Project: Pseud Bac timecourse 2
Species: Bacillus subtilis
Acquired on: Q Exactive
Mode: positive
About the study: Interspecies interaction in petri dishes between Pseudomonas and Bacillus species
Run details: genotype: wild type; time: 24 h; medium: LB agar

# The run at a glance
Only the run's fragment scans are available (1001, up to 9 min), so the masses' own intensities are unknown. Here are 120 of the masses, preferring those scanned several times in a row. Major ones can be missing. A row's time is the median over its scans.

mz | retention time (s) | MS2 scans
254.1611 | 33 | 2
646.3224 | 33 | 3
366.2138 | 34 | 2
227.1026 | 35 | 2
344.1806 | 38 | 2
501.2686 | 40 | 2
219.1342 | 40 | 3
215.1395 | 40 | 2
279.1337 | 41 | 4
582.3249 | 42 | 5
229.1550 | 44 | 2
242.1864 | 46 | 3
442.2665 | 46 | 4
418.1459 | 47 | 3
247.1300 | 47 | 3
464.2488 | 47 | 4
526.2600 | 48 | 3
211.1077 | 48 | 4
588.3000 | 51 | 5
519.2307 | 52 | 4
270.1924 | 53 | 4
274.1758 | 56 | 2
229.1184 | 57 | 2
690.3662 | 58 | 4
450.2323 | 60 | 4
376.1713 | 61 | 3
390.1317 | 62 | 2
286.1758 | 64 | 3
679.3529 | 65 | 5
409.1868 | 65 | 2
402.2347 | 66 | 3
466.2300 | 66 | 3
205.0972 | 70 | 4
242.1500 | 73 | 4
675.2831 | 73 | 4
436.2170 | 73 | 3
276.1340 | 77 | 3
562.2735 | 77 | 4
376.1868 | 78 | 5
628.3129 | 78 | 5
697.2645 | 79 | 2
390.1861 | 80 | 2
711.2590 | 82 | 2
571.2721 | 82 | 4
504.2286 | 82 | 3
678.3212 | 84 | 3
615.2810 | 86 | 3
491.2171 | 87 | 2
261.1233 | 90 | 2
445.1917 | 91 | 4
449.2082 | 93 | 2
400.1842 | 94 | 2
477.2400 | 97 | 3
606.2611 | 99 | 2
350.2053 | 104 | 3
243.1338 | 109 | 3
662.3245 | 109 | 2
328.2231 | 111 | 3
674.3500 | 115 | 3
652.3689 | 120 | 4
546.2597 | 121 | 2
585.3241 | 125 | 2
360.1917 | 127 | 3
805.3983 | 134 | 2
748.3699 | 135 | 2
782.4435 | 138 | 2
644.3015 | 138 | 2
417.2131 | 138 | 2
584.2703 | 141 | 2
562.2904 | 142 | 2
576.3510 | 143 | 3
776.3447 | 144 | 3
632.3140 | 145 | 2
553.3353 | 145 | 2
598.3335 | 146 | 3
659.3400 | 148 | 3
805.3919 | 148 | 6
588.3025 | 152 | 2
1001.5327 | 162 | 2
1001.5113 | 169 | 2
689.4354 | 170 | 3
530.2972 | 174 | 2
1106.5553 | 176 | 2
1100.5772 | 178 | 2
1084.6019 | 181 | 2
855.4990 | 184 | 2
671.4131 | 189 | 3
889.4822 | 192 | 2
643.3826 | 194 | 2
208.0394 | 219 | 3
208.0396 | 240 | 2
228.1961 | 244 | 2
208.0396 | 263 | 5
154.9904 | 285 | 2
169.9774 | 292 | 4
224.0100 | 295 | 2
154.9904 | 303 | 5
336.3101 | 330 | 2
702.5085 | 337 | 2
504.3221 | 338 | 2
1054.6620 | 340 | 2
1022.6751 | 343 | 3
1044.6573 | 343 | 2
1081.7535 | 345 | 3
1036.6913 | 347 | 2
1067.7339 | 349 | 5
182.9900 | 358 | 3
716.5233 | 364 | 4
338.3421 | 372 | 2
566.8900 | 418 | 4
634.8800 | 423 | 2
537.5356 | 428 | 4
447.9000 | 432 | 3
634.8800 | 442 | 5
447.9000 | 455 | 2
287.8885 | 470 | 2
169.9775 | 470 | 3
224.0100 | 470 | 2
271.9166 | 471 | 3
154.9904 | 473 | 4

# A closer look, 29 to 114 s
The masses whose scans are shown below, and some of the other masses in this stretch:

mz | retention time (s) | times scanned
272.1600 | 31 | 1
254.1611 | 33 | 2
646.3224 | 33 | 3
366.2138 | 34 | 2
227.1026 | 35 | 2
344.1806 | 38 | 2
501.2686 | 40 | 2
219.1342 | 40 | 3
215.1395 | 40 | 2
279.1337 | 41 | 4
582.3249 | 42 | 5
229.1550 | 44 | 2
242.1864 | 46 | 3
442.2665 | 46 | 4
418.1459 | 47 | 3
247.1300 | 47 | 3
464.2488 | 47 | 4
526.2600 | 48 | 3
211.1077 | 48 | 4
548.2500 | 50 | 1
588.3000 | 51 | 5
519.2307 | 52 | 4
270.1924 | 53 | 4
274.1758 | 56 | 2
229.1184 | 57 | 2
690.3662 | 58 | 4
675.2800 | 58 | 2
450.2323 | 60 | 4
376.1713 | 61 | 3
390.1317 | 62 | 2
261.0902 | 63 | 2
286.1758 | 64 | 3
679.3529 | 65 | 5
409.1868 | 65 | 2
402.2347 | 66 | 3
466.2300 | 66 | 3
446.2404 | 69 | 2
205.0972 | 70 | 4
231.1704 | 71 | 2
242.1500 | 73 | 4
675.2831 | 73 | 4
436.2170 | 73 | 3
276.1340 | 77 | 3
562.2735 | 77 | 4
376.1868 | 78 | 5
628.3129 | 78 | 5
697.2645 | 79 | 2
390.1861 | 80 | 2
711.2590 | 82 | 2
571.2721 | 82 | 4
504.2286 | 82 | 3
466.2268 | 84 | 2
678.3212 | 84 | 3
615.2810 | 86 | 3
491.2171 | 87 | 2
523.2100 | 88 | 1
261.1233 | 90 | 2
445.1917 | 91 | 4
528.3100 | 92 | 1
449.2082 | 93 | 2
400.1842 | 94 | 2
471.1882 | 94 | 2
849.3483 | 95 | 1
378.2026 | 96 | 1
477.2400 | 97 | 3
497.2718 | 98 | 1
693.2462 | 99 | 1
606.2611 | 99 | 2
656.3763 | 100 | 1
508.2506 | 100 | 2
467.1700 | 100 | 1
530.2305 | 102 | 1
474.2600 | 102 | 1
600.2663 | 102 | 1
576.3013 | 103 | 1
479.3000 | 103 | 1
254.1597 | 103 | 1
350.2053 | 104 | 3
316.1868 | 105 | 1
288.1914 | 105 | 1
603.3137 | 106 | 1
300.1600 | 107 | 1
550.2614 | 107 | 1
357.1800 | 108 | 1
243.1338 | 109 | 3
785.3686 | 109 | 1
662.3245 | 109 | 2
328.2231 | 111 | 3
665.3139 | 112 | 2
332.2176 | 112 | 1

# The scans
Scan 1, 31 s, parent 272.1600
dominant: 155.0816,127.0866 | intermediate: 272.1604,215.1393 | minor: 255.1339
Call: Likely Gly-Pro-Val, CC(C)C(NC(=O)C1CCCN1C(=O)CN)C(=O)O or a close isomer (C12H21N3O4, [M+H]+). (p = 0.74). Class: Polypeptides.
Peak assignments: 272.1604 precursor; 255.1339 C12H19N2O4+ loss of NH3; 215.1393 C10H19N2O3+ loss of C2H3NO; 155.0816 C7H11N2O2+; 127.0866 C6H11N2O+

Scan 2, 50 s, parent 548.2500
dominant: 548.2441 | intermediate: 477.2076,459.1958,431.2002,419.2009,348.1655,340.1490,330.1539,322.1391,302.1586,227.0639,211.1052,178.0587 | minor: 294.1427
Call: No confident formula. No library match.

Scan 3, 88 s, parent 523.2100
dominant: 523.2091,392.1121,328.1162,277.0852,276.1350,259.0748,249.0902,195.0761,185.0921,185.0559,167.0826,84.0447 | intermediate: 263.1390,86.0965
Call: By mass alone: 86.0965 C5H12N+, 84.0447 C4H6NO+. No confident formula. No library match.

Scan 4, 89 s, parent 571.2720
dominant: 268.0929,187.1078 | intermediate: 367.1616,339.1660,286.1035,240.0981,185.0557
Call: Likely formula C24H38N6O10 ([M+H]+, ion C24H39N6O10+). (p = 0.83).
Peak assignments: 286.1035 C11H16N3O6+; 268.0929 C11H14N3O5+; 240.0981 C10H14N3O4+; 187.1078 C8H15N2O3+; 185.0557 C7H9N2O4+

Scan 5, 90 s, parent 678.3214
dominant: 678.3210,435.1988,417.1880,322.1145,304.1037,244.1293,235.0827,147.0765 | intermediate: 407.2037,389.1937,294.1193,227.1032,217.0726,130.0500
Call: Ion formula probably C29H44N9O10+. (p = 0.85). Class: Polypeptides.
Peak assignments: 678.3210 precursor; 244.1293 C10H18N3O4+; 235.0827 C10H11N4O3+; 217.0726 C10H9N4O2+; 147.0765 C5H11N2O3+; 130.0500 C5H8NO3+

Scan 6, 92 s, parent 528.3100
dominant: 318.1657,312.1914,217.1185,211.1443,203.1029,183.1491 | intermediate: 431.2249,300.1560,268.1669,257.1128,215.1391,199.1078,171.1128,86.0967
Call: By mass alone: 86.0967 C5H12N+. Formula candidates: C26H46N3O6S+, score 0.37. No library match.

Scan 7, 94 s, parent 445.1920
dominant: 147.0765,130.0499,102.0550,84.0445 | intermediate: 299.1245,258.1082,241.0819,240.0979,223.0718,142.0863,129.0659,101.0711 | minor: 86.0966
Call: Likely magnesium adduct ion: MgC16H36NO9Cl+. (p = 0.55)

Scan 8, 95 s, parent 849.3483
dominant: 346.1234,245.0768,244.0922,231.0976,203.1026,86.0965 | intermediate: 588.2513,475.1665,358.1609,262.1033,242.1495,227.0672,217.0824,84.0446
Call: Likely formula C33H52N8O18 ([M+H]+, ion C33H53N8O18+). (p = 0.86).
Peak assignments: 262.1033 C9H16N3O6+; 245.0768 C9H13N2O6+; 244.0922 C9H14N3O5+; 242.1495 C11H20N3O3+; 231.0976 C9H15N2O5+; 203.1026 C8H15N2O4+; 86.0965 C5H12N+; 84.0446 C4H6NO+

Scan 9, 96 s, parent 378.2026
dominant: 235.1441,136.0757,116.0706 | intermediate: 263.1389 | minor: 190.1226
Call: Likely formula C19H27N3O5 ([M+H]+, ion C19H28N3O5+). (p = 0.98). Class: Carboxylic acids and derivatives.
Chance of each structure for C19H27N3O5 [M+H]+: Val-Tyr-Pro, CC(C)C(N)C(=O)NC(Cc1ccc(O)cc1)C(=O)N1CCCC1C(=O)O, p=0.27; Tyr-Val-Pro, CC(C)C(NC(=O)C(N)Cc1ccc(O)cc1)C(=O)N1CCCC1C(=O)O, p=0.20; none of these, p=0.53
Peak assignments: 263.1389 C14H19N2O3+; 235.1441 C13H19N2O2+; 190.1226 C12H16NO+; 136.0757 C8H10NO+; 116.0706 C5H10NO2+

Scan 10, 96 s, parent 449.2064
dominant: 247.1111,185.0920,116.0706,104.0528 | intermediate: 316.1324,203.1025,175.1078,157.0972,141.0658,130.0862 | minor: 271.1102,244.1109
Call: [M+H]+ of C18H32N4O7S; a weak lead is CSCCC(NC(=O)C(NC(=O)C(N)C(C)O)C(C)O)C(=O)N1CCCC1C(=O)O or something close to it. (p = 0.55).
Peak assignments: 316.1324 C13H22N3O4S+; 271.1102 C12H19N2O3S+; 247.1111 C10H19N2O3S+; 244.1109 C10H18N3O2S+; 203.1025 C8H15N2O4+; 185.0920 C8H13N2O3+; 175.1078 C7H15N2O3+; 157.0972 C7H13N2O2+; 141.0658 C6H9N2O2+; 130.0862 C6H12NO2+; 116.0706 C5H10NO2+; 104.0528 C4H10NS+

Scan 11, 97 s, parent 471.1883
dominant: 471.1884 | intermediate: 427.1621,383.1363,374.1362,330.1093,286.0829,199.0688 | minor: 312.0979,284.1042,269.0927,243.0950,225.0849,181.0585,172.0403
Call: Likely CSCCC(NC(=O)C(NC(=O)C(N)C(C)O)C(C)O)C(=O)N1CCCC1C(=O)O or a close isomer (C18H32N4O7S, [M+Na]+). (p = 0.74). Class: Carboxylic acids and derivatives.
Peak assignments: 471.1884 precursor; 427.1621 C16H28N4NaO6S+ loss of C2H4O; 383.1363 C14H24N4NaO5S+ loss of C4H8O2; 374.1362 C13H25N3NaO6S+ loss of C5H7NO; 330.1093 C11H21N3NaO5S+; 312.0979 C11H19N3NaO4S+; 286.0829 C9H17N3NaO4S+; 225.0849 C8H14N2NaO4+; 199.0688 C6H12N2NaO4+; 181.0585 C6H10N2NaO3+

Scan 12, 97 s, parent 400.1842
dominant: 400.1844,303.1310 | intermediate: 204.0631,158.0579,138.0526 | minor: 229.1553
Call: Elutes with scan 9, and together they fit one molecule, C19H27N3O5, as [M+H]+ there and [M+Na]+ here. [M+Na]+ of C19H27N3O5; a weak lead is Tyr-Val-Pro, CC(C)C(NC(=O)C(N)Cc1ccc(O)cc1)C(=O)N1CCCC1C(=O)O or something close to it. (p = 0.52). Class: Carboxylic acids and derivatives.
Chance of each structure for C19H27N3O5 [M+Na]+: Tyr-Val-Pro, CC(C)C(NC(=O)C(N)Cc1ccc(O)cc1)C(=O)N1CCCC1C(=O)O, p=0.19; Val-Tyr-Pro, CC(C)C(N)C(=O)NC(Cc1ccc(O)cc1)C(=O)N1CCCC1C(=O)O, p=0.12; none of these, p=0.69
Peak assignments: 400.1844 precursor; 303.1310 C14H20N2NaO4+ loss of C5H7NO; 204.0631 C9H11NNaO3+; 158.0579 C8H9NNaO+; 138.0526 C5H9NNaO2+

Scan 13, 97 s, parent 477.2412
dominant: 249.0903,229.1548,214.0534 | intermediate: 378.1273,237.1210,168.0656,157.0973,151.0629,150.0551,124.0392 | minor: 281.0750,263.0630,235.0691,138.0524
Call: By mass alone: 168.0656 C8H10NO3+, 157.0973 C7H13N2O2+. No confident formula. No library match.

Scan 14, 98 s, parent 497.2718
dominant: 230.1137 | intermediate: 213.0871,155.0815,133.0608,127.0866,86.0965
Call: [M+H]+ of C22H36N6O7; a weak lead is CCC(C)C(NC(=O)C1CCCN1C(=O)CN)C(=O)N1CCCC1C(=O)NC(CC(N)=O)C(=O)O or something close to it. (p = 0.52). Class: Polypeptides.
Peak assignments: 230.1137 C9H16N3O4+; 213.0871 C9H13N2O4+; 155.0815 C7H11N2O2+; 133.0608 C4H9N2O3+; 127.0866 C6H11N2O+; 86.0965 C5H12N+

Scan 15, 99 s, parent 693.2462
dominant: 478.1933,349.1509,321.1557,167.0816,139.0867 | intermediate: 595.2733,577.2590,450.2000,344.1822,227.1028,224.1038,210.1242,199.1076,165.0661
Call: Ion formula probably C26H42N6O14P+. (p = 0.55).
Chance of each structure for C26H41N6O14P [M+H]+: CC(NC(=O)C1CCC(=O)N1)C(=O)NC(COP(=O)(O)O)C(=O)N1CCCC1C(=O)NC(CCC(=O)O)C(=O)NC(C(=O)O)C(C)C (in silico), p=0.13; none of these, p=0.87
Peak assignments: 595.2733 C26H39N6O10+ loss of H3PO4; 210.1242 C10H16N3O2+; 167.0816 C8H11N2O2+; 165.0661 C8H9N2O2+; 139.0867 C7H11N2O+

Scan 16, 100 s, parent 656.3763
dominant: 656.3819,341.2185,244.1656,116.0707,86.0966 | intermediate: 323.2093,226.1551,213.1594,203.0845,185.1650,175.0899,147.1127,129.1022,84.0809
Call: Ion formula probably C30H54N7O7S+. (p = 0.67).
Peak assignments: 656.3819 precursor; 341.2185 C16H29N4O4+; 244.1656 C11H22N3O3+; 226.1551 C11H20N3O2+; 213.1594 C11H21N2O2+; 203.0845 C8H15N2O2S+; 185.1650 C10H21N2O+; 175.0899 C7H15N2OS+; 147.1127 C6H15N2O2+; 129.1022 C6H13N2O+; 116.0707 C5H10NO2+; 86.0966 C5H12N+; 84.0809 C5H10N+

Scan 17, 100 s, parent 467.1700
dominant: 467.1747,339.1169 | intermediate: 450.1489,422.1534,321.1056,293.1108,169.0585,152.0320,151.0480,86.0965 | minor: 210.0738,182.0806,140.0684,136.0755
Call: By mass alone: 86.0965 C5H12N+. No confident formula. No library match.

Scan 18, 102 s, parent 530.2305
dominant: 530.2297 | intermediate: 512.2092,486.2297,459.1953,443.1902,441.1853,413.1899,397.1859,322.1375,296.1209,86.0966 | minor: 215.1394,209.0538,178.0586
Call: By mass alone: 86.0966 C5H12N+. No confident formula. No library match.

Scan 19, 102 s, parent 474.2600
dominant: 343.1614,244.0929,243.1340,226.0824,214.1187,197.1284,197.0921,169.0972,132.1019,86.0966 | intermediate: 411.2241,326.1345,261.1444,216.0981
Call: Formula candidates: C25H36N3O6+, score 0.79. Top candidate: [M+H]+ of C25H35N3O6. Under C25H36N3O6+: fragments: 326.1345 C14H20N3O6+, 261.1444 C11H21N2O5+, 244.0929 C9H14N3O5+, 243.1340 C11H19N2O4+, 226.0824 C9H12N3O4+, 216.0981 C8H14N3O4+, 214.1187 C9H16N3O3+, 197.1284 C10H17N2O2+, 197.0921 C9H13N2O3+, 169.0972 C8H13N2O2+, 132.1019 C6H14NO2+, 86.0966 C5H12N+. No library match.

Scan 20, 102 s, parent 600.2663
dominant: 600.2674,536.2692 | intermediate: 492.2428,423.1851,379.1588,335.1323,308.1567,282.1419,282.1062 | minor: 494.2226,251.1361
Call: Likely formula C24H43N5O9S ([M+Na]+, ion C24H43N5NaO9S+). This ion alone may not settle the call. (p = 0.74).
Peak assignments: 600.2674 precursor; 536.2692 C23H39N5NaO8+ loss of CH4OS; 494.2226 C20H33N5NaO8+; 492.2428 C21H35N5NaO7+; 308.1567 C10H22N5O6+

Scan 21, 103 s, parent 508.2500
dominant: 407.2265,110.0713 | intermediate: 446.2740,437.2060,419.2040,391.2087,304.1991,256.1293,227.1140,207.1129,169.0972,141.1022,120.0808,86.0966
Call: Likely formula C22H33N7O7 ([M+H]+, ion C22H34N7O7+). This scan alone may not settle the call. (p = 0.81).
Chance of each structure for C22H33N7O7 [M+H]+: CCC(C)C(NC(=O)CNC(=O)C1CCC(=O)N1)C(=O)NC(Cc1cnc[nH]1)C(=O)NC(C)C(=O)O (in silico), p=0.15; none of these, p=0.85
Peak assignments: 419.2040 C19H27N6O5+ loss of C3H7NO2; 391.2087 C18H27N6O4+; 304.1991 C12H26N5O4+; 256.1293 C11H18N3O4+; 227.1140 C9H15N4O3+; 207.1129 C11H15N2O2+; 169.0972 C8H13N2O2+; 141.1022 C7H13N2O+; 120.0808 C8H10N+; 110.0713 C5H8N3+; 86.0966 C5H12N+

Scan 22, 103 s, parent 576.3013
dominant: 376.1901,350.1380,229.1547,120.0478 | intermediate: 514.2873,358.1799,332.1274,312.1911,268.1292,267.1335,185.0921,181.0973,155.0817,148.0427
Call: By mass alone: 155.0817 C7H11N2O2+. No confident formula. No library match.

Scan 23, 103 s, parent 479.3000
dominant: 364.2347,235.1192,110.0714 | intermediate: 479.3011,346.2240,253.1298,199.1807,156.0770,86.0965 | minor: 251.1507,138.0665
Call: By mass alone: 156.0770 C6H10N3O2+, 110.0714 C5H8N3+, 86.0965 C5H12N+. No confident formula. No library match.

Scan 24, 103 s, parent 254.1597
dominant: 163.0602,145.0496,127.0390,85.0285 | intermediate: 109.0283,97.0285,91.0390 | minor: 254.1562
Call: Likely formula C10H20O6 ([M+NH4]+, ion C10H24NO6+). Some main peaks are unassigned, so the spectrum may be mixed.

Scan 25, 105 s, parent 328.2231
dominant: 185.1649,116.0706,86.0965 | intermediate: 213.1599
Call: Likely formula C16H29N3O4 ([M+H]+, ion C16H30N3O4+). (p = 0.98). Class: Carboxylic acids and derivatives.
Chance of each structure for C16H29N3O4 [M+H]+: Ile-Val-Pro, CCC(C)C(N)C(=O)NC(C(=O)N1CCCC1C(=O)O)C(C)C, p=0.10; Val-Ile-Pro, CCC(C)C(NC(=O)C(N)C(C)C)C(=O)N1CCCC1C(=O)O, p=0.08; Leu-Val-Pro, CC(C)CC(N)C(=O)NC(C(=O)N1CCCC1C(=O)O)C(C)C, p=0.06; Val-Leu-Pro, CC(C)CC(NC(=O)C(N)C(C)C)C(=O)N1CCCC1C(=O)O, p=0.04; none of these, p=0.72
Peak assignments: 213.1599 C11H21N2O2+; 185.1649 C10H21N2O+; 116.0706 C5H10NO2+; 86.0965 C5H12N+

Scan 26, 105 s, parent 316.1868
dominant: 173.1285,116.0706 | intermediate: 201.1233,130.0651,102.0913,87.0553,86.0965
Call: Likely formula C14H25N3O5 ([M+H]+, ion C14H26N3O5+). (p = 0.98). Class: Carboxylic acids and derivatives.
Chance of each structure for C14H25N3O5 [M+H]+: Ser-Ile-Pro, CCC(C)C(NC(=O)C(N)CO)C(=O)N1CCCC1C(=O)O, p=0.22; Ser-Leu-Pro, CC(C)CC(NC(=O)C(N)CO)C(=O)N1CCCC1C(=O)O, p=0.17; none of these, p=0.61
Peak assignments: 201.1233 C9H17N2O3+; 173.1285 C8H17N2O2+; 130.0651 C9H8N+; 116.0706 C5H10NO2+; 102.0913 C5H12NO+; 87.0553 C3H7N2O+; 86.0965 C5H12N+

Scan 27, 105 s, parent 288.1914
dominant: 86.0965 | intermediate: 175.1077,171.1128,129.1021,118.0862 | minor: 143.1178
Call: [M+H]+ of C13H25N3O4; a weak lead is Ile-Gly-Val, CCC(C)C(N)C(=O)NCC(=O)NC(C(=O)O)C(C)C or something close to it. (p = 0.57).
Peak assignments: 175.1077 C7H15N2O3+; 171.1128 C8H15N2O2+; 143.1178 C7H15N2O+; 129.1021 C6H13N2O+; 118.0862 C5H12NO2+; 86.0965 C5H12N+

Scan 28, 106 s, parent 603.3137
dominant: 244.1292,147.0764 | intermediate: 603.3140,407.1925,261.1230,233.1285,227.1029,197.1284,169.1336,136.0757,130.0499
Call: Likely CC(C)C(N)C(=O)N1CCCC1C(=O)NC(Cc1ccc(O)cc1)C(=O)N1CCCC1C(=O)NC(CCC(N)=O)C(=O)O or a close isomer (C29H42N6O8, [M+H]+). (p = 0.78). Class: Polypeptides.
Peak assignments: 603.3140 precursor; 407.1925 C19H27N4O6+; 261.1230 C14H17N2O3+; 244.1292 C10H18N3O4+; 233.1285 C13H17N2O2+; 227.1029 C10H15N2O4+; 197.1284 C10H17N2O2+; 169.1336 C9H17N2O+; 147.0764 C5H11N2O3+; 136.0757 C8H10NO+; 130.0499 C5H8NO3+

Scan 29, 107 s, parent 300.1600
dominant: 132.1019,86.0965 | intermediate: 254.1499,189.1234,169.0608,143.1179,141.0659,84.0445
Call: Formula candidates: C18H22NO3+, score 0.83. Top candidate: [M+H]+ of C18H21NO3. Under C18H22NO3+: fragment formulas: 132.1019 C6H14NO2+, 86.0965 C5H12N+, 84.0445 C4H6NO+. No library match.

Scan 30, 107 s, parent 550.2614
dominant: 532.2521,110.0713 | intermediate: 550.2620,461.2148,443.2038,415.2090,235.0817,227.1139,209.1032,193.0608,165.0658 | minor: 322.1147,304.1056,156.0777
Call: Likely formula C24H35N7O8 ([M+H]+, ion C24H36N7O8+). This scan alone may not settle the call. (p = 0.79).
Peak assignments: 550.2620 precursor; 532.2521 C24H34N7O7+ loss of H2O; 461.2148 C21H29N6O6+ loss of C3H7NO2; 443.2038 C21H27N6O5+; 322.1147 C13H16N5O5+; 227.1139 C9H15N4O3+; 209.1032 C9H13N4O2+; 193.0608 C9H9N2O3+; 165.0658 C8H9N2O2+; 156.0777 C6H10N3O2+; 110.0713 C5H8N3+

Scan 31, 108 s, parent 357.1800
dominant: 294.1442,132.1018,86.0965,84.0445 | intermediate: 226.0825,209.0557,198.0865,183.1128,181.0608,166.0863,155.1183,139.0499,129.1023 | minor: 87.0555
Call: By mass alone: 155.1183 C8H15N2O+, 139.0499 C6H7N2O2+, 129.1023 C6H13N2O+, 86.0965 C5H12N+, 84.0445 C4H6NO+. No confident formula. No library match.

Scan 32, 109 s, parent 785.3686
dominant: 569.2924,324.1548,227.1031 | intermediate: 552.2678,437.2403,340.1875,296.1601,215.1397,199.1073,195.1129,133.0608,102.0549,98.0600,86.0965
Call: Likely formula C33H52N8O14 ([M+H]+, ion C33H53N8O14+). (p = 0.81).
Peak assignments: 324.1548 C15H22N3O5+; 296.1601 C14H22N3O4+; 215.1397 C10H19N2O3+; 199.1073 C9H15N2O3+; 195.1129 C10H15N2O2+; 133.0608 C4H9N2O3+; 102.0549 C4H8NO2+; 98.0600 C5H8NO+; 86.0965 C5H12N+

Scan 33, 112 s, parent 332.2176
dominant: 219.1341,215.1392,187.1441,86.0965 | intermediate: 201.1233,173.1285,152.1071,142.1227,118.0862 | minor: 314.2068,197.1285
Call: [M+H]+ of C15H29N3O5; a weak lead is Ile-Thr-Val, CCC(C)C(N)C(=O)NC(C(=O)NC(C(=O)O)C(C)C)C(C)O or something close to it. (p = 0.52). Class: Polypeptides.
Chance of each structure for C15H29N3O5 [M+H]+: Ile-Thr-Val, CCC(C)C(N)C(=O)NC(C(=O)NC(C(=O)O)C(C)C)C(C)O, p=0.41; Leu-Thr-Val, CC(C)CC(N)C(=O)NC(C(=O)NC(C(=O)O)C(C)C)C(C)O, p=0.07; none of these, p=0.52
Peak assignments: 314.2068 C15H28N3O4+ loss of H2O; 219.1341 C9H19N2O4+; 215.1392 C10H19N2O3+; 201.1233 C9H17N2O3+; 197.1285 C10H17N2O2+; 187.1441 C9H19N2O2+; 173.1285 C8H17N2O2+; 152.1071 C9H14NO+; 142.1227 C8H16NO+; 118.0862 C5H12NO2+; 86.0965 C5H12N+

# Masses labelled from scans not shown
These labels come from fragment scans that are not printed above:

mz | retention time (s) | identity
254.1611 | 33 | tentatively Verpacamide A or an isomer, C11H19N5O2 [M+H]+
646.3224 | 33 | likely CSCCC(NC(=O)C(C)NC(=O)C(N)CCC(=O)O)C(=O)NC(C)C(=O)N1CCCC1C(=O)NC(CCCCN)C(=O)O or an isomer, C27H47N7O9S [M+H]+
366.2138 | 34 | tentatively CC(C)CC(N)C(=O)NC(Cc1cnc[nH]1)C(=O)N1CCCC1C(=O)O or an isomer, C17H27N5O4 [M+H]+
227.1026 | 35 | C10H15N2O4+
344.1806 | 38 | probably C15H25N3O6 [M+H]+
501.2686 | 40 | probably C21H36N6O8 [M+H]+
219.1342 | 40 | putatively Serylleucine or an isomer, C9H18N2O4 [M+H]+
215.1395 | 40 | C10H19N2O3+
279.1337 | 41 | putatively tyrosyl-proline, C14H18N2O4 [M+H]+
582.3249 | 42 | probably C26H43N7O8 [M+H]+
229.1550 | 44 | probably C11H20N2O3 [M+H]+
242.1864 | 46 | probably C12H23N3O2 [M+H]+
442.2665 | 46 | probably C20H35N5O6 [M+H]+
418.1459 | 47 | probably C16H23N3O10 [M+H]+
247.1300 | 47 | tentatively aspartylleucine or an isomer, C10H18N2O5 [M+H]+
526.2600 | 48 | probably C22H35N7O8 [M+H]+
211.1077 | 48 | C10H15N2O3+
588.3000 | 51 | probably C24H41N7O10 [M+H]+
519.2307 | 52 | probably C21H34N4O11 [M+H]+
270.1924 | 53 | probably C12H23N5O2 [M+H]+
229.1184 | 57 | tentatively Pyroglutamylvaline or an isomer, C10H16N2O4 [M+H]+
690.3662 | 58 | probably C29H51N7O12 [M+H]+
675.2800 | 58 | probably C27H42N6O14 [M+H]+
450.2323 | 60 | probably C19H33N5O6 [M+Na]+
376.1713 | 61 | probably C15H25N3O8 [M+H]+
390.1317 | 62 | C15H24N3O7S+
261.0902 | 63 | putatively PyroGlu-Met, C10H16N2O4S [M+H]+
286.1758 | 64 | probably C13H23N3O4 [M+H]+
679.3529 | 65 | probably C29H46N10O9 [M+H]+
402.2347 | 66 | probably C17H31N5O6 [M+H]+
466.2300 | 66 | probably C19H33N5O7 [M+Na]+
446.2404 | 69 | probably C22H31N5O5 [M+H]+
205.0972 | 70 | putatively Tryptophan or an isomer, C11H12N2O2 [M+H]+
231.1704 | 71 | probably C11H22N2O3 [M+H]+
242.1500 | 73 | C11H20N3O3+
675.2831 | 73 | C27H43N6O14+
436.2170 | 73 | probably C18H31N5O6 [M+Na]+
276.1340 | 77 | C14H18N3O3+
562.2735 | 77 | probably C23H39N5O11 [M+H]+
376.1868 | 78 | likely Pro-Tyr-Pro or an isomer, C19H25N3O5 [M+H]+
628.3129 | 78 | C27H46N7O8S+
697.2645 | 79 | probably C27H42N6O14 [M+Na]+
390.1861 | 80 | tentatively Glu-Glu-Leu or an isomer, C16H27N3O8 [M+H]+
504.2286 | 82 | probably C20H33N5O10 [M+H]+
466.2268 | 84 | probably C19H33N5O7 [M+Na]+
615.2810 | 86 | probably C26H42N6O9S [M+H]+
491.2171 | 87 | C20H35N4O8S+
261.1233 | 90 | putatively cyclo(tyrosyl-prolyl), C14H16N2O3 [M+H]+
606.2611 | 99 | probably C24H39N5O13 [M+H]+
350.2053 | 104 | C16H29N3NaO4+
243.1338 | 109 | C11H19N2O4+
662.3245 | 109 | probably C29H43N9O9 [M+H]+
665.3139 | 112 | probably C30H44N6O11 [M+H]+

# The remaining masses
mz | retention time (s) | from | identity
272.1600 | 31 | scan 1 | likely Gly-Pro-Val or an isomer, C12H21N3O4 [M+H]+
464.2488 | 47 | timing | probably [M+Na]+ of the molecule that gives 442.2665 (C20H35N5O6)
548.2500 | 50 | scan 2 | no label
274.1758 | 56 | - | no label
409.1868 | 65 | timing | probably [2M+H]+ of the molecule that gives 205.0972 (putatively Tryptophan or an isomer)
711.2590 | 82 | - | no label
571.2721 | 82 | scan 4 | probably C24H38N6O10 [M+H]+
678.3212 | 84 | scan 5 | tentatively C29H44N9O10+
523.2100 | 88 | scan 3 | no label
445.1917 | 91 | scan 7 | probably a magnesium adduct ion
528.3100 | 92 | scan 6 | no label
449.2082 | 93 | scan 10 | tentatively CSCCC(NC(=O)C(NC(=O)C(N)C(C)O)C(C)O)C(=O)N1CCCC1C(=O)O or an isomer, C18H32N4O7S [M+H]+
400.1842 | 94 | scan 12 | tentatively Tyr-Val-Pro or an isomer, C19H27N3O5 [M+Na]+
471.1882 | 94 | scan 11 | likely CSCCC(NC(=O)C(NC(=O)C(N)C(C)O)C(C)O)C(=O)N1CCCC1C(=O)O or an isomer, C18H32N4O7S [M+Na]+
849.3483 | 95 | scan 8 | probably C33H52N8O18 [M+H]+
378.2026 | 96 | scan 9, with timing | probably [M+H]+ of the molecule that gives 400.1842 (tentatively Tyr-Val-Pro or an isomer)
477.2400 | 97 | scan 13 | no label
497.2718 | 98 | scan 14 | tentatively CCC(C)C(NC(=O)C1CCCN1C(=O)CN)C(=O)N1CCCC1C(=O)NC(CC(N)=O)C(=O)O or an isomer, C22H36N6O7 [M+H]+
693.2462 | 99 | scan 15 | tentatively C26H42N6O14P+
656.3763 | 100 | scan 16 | tentatively C30H54N7O7S+
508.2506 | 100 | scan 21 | probably C22H33N7O7 [M+H]+
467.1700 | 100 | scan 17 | no label
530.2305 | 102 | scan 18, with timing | probably [M+Na]+ of the molecule that gives 508.2506 (C22H33N7O7)
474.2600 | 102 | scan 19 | no label
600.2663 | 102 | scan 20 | probably C24H43N5O9S [M+Na]+
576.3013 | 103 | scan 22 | no label
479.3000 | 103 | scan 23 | no label
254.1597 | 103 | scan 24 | probably C10H20O6 [M+NH4]+ (the spectrum may be mixed)
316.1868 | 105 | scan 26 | probably C14H25N3O5 [M+H]+
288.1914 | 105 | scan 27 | tentatively Ile-Gly-Val or an isomer, C13H25N3O4 [M+H]+
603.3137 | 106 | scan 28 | likely CC(C)C(N)C(=O)N1CCCC1C(=O)NC(Cc1ccc(O)cc1)C(=O)N1CCCC1C(=O)NC(CCC(N)=O)C(=O)O or an isomer, C29H42N6O8 [M+H]+
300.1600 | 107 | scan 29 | no label
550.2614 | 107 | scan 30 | probably C24H35N7O8 [M+H]+
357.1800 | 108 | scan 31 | no label
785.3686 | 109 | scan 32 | probably C33H52N8O14 [M+H]+
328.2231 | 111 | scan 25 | probably C16H29N3O4 [M+H]+
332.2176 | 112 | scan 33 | tentatively Ile-Thr-Val or an isomer, C15H29N3O5 [M+H]+

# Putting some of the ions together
- At 46 s, 2 masses probably come from one molecule, C20H35N5O6: 442.2665 [M+H]+ and 464.2488 [M+Na]+.
- At 70 s, 2 masses probably come from one molecule, putatively Tryptophan or an isomer (C11H12N2O2): 205.0972 [M+H]+ and 409.1868 [2M+H]+.
- At 94 s, 2 masses probably come from one molecule, tentatively Tyr-Val-Pro or an isomer (C19H27N3O5): 400.1842 [M+Na]+ and 378.2026 [M+H]+.
- At 100 s, 2 masses probably come from one molecule, C22H33N7O7: 508.2506 [M+H]+ and 530.2305 [M+Na]+.